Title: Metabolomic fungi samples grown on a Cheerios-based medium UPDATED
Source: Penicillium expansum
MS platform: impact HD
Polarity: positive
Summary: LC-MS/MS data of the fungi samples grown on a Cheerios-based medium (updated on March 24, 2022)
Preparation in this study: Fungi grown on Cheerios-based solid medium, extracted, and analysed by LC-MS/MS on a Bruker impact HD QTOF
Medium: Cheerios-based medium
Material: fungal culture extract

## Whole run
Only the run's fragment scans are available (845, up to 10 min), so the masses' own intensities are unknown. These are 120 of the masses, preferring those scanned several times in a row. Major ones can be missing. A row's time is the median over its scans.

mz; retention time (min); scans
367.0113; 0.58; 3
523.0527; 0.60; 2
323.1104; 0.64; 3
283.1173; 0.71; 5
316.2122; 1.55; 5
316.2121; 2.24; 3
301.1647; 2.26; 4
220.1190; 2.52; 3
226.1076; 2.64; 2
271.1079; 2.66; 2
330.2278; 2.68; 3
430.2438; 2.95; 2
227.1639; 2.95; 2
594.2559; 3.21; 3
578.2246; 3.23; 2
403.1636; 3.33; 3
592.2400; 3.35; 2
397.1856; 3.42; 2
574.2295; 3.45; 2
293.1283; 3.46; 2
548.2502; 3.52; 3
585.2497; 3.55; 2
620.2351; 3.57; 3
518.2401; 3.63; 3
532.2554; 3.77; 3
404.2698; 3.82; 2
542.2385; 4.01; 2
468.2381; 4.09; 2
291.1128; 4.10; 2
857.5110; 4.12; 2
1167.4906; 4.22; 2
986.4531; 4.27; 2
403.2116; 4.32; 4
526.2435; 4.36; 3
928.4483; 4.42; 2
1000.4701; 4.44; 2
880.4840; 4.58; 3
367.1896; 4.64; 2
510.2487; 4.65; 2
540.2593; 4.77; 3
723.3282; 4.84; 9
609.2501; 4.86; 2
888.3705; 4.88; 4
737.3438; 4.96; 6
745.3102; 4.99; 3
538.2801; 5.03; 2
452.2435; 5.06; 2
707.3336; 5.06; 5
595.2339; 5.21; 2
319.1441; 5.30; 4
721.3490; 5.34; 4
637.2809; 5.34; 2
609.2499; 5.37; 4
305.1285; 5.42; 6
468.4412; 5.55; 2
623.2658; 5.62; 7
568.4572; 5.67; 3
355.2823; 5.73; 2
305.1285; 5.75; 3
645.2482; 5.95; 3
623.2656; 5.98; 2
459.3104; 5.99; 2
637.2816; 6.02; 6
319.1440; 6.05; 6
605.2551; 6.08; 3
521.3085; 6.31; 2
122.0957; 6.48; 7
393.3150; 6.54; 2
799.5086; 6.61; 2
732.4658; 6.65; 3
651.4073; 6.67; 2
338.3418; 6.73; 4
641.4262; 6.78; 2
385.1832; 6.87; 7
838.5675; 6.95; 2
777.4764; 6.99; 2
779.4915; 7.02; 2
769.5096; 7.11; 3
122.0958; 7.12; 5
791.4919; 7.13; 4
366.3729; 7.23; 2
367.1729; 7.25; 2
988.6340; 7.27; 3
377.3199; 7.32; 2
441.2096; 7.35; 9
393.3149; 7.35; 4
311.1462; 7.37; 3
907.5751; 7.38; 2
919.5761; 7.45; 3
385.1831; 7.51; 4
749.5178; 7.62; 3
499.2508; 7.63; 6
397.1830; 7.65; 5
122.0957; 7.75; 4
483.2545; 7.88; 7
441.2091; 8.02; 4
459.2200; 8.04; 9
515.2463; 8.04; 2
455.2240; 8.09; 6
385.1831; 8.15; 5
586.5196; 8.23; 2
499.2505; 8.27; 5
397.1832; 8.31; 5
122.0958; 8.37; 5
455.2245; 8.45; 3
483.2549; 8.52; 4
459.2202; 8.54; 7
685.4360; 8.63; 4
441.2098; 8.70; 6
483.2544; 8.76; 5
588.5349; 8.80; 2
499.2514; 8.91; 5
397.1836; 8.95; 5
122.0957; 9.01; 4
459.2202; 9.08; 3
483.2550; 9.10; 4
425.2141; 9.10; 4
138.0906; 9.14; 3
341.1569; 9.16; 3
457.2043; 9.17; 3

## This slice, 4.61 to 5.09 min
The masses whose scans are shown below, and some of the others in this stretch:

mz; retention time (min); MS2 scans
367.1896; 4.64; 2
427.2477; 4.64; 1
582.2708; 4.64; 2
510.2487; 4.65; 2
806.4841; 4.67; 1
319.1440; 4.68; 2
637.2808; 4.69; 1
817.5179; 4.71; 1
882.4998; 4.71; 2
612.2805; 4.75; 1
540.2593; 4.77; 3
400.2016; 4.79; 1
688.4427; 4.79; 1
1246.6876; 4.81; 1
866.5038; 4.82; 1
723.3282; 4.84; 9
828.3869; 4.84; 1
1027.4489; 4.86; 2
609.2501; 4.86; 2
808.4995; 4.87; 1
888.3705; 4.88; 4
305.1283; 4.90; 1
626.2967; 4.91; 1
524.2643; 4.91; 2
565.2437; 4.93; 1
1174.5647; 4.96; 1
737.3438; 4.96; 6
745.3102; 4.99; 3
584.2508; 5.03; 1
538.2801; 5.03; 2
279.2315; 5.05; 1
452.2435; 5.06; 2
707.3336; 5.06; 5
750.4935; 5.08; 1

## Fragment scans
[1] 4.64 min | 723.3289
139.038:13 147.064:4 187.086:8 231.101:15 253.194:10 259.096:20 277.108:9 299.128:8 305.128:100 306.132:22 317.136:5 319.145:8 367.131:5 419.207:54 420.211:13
Ranked ion formulas (unconfirmed): C30H51N4O16+ 0.22.

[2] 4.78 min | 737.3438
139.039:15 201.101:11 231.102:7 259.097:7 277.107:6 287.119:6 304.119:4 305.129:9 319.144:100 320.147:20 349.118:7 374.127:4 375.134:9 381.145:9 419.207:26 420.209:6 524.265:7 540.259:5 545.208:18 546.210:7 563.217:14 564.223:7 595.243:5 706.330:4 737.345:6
Low-mass fragments fit 139.039 C7H7O3+. Ranked ion formulas (unconfirmed): C31H53N4O16+ 0.45.

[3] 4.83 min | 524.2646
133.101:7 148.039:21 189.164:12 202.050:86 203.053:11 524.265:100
The ion is C30H38NO7+. Class: Steroids and steroid derivatives.
Assigned peaks:
- 133.101: C10H13+
- 148.039: C8H6NO2+
- 189.164: C14H21+
- 202.050: C11H8NO3+
- 524.265: precursor

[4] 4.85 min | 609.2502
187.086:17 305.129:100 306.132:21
Ion formula probably C38H33N4O4+. Class: Diazines.
Assigned peaks:
- 187.086: C11H11N2O+
- 305.129: C19H17N2O2+

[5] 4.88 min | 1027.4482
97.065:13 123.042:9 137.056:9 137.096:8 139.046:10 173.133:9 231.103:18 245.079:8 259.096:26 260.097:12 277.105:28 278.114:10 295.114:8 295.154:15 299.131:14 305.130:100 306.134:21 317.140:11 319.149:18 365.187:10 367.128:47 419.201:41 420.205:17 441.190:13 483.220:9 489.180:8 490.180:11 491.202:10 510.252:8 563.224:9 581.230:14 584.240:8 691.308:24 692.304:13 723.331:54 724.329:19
Low-mass fragments fit 173.133 C13H17+, 137.096 C9H13O+, 97.065 C6H9O+.

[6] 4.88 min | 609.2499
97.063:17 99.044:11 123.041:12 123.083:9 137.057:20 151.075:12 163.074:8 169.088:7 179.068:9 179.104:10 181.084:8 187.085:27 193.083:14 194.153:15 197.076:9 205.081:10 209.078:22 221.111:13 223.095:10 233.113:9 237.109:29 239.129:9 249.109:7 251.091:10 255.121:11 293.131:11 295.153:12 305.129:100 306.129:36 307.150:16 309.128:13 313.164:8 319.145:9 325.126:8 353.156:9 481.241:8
Ion formula probably C38H33N4O4+. This scan alone may not settle the call.
Assigned peaks:
- 99.044: C5H7O2+
- 137.057: C6H7N3O+•
- 151.075: C9H11O2+
- 163.074: C10H11O2+
- 187.085: C11H11N2O+
- 193.083: C9H11N3O2+•
- 194.153: C12H20NO+
- 209.078: C9H11N3O3+•
- 223.095: C12H15O4+
- 237.109: C11H15N3O3+•
- 251.091: C14H11N4O+
- 255.121: C11H17N3O4+•
- 293.131: C23H17+
- 295.153: C17H19N4O+
- 307.150: C15H21N3O4+•
- 313.164: C17H21N4O2+
- 319.145: C25H19+

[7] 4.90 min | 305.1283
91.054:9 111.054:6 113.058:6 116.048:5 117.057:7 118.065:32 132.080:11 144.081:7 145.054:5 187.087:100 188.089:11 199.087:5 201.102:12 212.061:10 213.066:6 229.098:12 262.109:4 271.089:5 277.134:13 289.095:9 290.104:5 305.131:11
Likely formula C19H16N2O2 ([M+H]+, ion C19H17N2O2+). Class: Diazines.
Assigned peaks:
- 91.054: C7H7+
- 113.058: C6H9O2+
- 118.065: C8H8N+
- 132.080: C9H10N+
- 144.081: C10H10N+
- 187.087: C11H11N2O+
- 201.102: C12H13N2O+
- 213.066: C12H9N2O2+
- 289.095: C18H13N2O2+
Chance of each structure for C19H16N2O2 [M+H]+:
- 3,6-dibenzylidene-5-methoxypyrazin-2-one, COc1nc(=Cc2ccccc2)c(=O)[nH]c1=Cc1ccccc1 (48%)
- 3,6-dibenzylidene-1-methylpiperazine-2,5-dione, Cn1c(=Cc2ccccc2)c(O)nc(=Cc2ccccc2)c1=O (4%)
- not listed (48%)

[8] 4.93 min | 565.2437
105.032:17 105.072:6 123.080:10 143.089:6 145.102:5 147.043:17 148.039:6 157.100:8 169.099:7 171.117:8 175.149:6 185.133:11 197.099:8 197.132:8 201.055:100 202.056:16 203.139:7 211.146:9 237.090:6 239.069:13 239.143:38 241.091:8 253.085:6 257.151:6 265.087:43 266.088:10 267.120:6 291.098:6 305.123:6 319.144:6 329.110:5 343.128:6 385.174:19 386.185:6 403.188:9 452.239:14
The ion is C32H37O9+.
Assigned peaks:
- 123.080: C8H11O+
- 145.102: C11H13+
- 147.043: C9H7O2+
- 157.100: C12H13+
- 197.132: C15H17+
- 201.055: C12H9O3+
- 211.146: C16H19+
- 237.090: C16H13O2+
- 239.069: C15H11O3+
- 239.143: C17H19O+
- 241.091: C8H17O8+
- 253.085: C16H13O3+
- 305.123: C13H21O8+
- 403.188: C26H27O4+

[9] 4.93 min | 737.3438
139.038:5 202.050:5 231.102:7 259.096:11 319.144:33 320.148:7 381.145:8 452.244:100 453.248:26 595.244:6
Low-mass fragments fit 139.038 C7H7O3+. Ranked ion formulas (unconfirmed): C31H53N4O16+ 0.14.

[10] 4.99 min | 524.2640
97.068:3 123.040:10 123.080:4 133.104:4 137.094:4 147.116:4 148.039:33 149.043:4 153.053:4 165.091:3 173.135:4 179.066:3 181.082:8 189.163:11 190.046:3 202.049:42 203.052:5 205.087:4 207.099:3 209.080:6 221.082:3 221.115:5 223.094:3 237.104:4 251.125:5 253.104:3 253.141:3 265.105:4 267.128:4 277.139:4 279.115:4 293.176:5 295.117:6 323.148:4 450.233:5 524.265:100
Likely formula C30H37NO7 ([M+H]+, ion C30H38NO7+).
Assigned peaks:
- 123.080: C8H11O+
- 147.116: C11H15+
- 148.039: C8H6NO2+
- 189.163: C14H21+
- 202.049: C11H8NO3+
- 209.080: C11H13O4+
- 221.115: C13H17O3+
- 265.105: C14H17O5+
- 279.115: C22H15+
- 293.176: C20H23NO+•
- 295.117: C15H19O6+
- 323.148: C17H23O6+
- 524.265: precursor
Chance of each structure for C30H37NO7 [M+H]+:
- Pyripyropene P, CCC(=O)OCC1(C)C(OC(C)=O)CCC2(C)C3Cc4c(cc(-c5cccnc5)oc4=O)OC3(C)CCC12 (22%)
- Pyripyropene R, CCC(=O)OC1CCC2(C)C3Cc4c(cc(-c5cccnc5)oc4=O)OC3(C)CCC2C1(C)COC(C)=O (21%)
- CC12COC3(CCCC3)OC1CCC1(C)C2CC(O)C2(C)Oc3cc(-c4cccnc4)oc(=O)c3C(O)C12 (4%)
- not listed (53%)

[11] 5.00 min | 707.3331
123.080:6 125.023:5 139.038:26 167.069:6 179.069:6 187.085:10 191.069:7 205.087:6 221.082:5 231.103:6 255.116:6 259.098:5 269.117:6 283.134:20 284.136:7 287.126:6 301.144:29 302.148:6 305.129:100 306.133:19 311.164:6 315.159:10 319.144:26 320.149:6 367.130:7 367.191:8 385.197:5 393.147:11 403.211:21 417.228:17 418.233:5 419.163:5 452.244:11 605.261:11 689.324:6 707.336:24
Low-mass fragments fit 139.038 C7H7O3+, 123.080 C8H11O+. Ranked ion formulas (unconfirmed): C42H47N2O8+ 0.21.

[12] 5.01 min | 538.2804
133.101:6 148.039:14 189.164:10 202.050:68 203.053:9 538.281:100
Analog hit: Pyripyropene O | CC(=O)OCC1(C)C(OC(C)=O)CCC2(C)C3Cc4c(cc(-c5cccnc5)oc4=O)OC3(C)CCC12 | [M+H]+ | delta +28.0313 | +C2H4. (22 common, 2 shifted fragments) Ion C31H40NO7+, neutral C31H39NO7. The link is tentative.
Assigned peaks:
- 133.101: C10H13+
- 148.039: C8H6NO2+
- 189.164: C14H21+
- 202.050: C11H8NO3+
- 538.281: precursor

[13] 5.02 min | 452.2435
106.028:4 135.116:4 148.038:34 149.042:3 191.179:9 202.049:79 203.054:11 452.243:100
[M+H]+ of C27H33NO5; best candidate, uncertain: GERI-BP001, CC(=O)OC1CCC2(C)C3Cc4c(cc(-c5cccnc5)oc4=O)OC3(C)CCC2C1(C)C. Class: Naphthopyrans.
Assigned peaks:
- 106.028: C6H4NO+
- 135.116: C10H15+
- 148.038: C8H6NO2+
- 191.179: C14H23+
- 202.049: C11H8NO3+
- 452.243: precursor
Chance of each structure for C27H33NO5 [M+H]+:
- GERI-BP001, CC(=O)OC1CCC2(C)C3Cc4c(cc(-c5cccnc5)oc4=O)OC3(C)CCC2C1(C)C (63%)
- COC(=O)C1CCC2(C)C3Cc4c(cc(-c5cccnc5)oc4=O)OC3(C)CCC2C1(C)C (4%)
- not listed (33%)

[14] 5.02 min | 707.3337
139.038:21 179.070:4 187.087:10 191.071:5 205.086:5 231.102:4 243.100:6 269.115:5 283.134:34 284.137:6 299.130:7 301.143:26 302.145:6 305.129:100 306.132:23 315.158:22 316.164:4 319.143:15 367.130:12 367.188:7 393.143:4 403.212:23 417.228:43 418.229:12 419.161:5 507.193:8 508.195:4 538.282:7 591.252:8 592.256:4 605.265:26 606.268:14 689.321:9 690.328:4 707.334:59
Ranked ion formulas (unconfirmed): C42H47N2O8+ 0.15.

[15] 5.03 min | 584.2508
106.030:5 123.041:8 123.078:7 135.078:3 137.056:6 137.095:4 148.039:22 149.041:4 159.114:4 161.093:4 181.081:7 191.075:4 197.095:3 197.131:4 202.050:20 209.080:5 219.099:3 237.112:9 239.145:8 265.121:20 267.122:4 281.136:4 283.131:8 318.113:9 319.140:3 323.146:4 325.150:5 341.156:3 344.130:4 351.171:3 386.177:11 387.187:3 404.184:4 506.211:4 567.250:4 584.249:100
[M+H]+ of C31H37NO10; best candidate, uncertain: Pyripyropene A, CC(=O)OCC1(C)C(OC(C)=O)CCC2(C)C1CC(OC(C)=O)C1(C)Oc3cc(-c4cccnc4)oc(=O)c3C(O)C21.

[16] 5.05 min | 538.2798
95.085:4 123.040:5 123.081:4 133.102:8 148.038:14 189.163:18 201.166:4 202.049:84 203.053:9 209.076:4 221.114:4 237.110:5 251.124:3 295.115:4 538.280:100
Likely formula C31H39NO7 ([M+H]+, ion C31H40NO7+).
Assigned peaks:
- 95.085: C7H11+
- 123.081: C8H11O+
- 148.038: C8H6NO2+
- 189.163: C14H21+
- 202.049: C11H8NO3+
- 295.115: C15H19O6+
- 538.280: precursor

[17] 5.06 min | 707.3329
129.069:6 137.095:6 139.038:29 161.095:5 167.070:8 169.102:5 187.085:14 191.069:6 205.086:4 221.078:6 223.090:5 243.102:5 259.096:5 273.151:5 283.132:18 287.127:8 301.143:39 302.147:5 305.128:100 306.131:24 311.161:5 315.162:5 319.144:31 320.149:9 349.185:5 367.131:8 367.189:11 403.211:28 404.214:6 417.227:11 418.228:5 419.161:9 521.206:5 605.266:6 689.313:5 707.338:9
Low-mass fragments fit 167.070 C9H11O3+, 139.038 C7H7O3+, 129.069 C10H9+.

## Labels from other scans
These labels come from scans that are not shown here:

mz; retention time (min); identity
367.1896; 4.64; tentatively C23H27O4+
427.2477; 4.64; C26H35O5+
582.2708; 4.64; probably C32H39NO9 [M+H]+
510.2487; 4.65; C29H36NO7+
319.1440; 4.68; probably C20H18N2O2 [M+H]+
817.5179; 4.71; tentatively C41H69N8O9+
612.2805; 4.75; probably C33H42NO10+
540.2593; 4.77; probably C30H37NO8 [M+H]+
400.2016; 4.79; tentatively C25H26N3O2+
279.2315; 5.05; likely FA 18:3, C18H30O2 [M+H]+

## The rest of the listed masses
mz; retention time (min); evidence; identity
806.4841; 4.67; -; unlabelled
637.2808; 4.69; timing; probably [2M+H]+ of the molecule that gives 319.1440 (C20H18N2O2)
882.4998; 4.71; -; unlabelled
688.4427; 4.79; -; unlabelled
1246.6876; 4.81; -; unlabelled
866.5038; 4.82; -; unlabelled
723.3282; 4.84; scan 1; unlabelled
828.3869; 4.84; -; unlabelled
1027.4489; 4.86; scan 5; unlabelled
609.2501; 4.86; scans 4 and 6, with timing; probably [2M+H]+ of the molecule that gives 305.1283 (C19H16N2O2)
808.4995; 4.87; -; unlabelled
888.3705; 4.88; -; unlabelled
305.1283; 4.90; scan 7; probably C19H16N2O2 [M+H]+
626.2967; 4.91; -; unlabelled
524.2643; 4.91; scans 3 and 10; probably C30H37NO7 [M+H]+
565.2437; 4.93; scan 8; C32H37O9+
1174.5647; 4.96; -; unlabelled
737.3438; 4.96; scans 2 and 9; unlabelled
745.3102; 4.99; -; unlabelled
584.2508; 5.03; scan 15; tentatively Pyripyropene A, C31H37NO10 [M+H]+
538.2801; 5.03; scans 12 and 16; probably C31H39NO7 [M+H]+
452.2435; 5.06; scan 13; tentatively GERI-BP001, C27H33NO5 [M+H]+
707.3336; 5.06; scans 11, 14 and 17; unlabelled
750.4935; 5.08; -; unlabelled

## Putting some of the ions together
- At 4.68 min, 2 masses probably come from one molecule, C20H18N2O2: 319.1440 [M+H]+ and 637.2808 [2M+H]+.
- At 4.90 min, 2 masses probably come from one molecule, C19H16N2O2: 305.1283 [M+H]+ and 609.2501 [2M+H]+.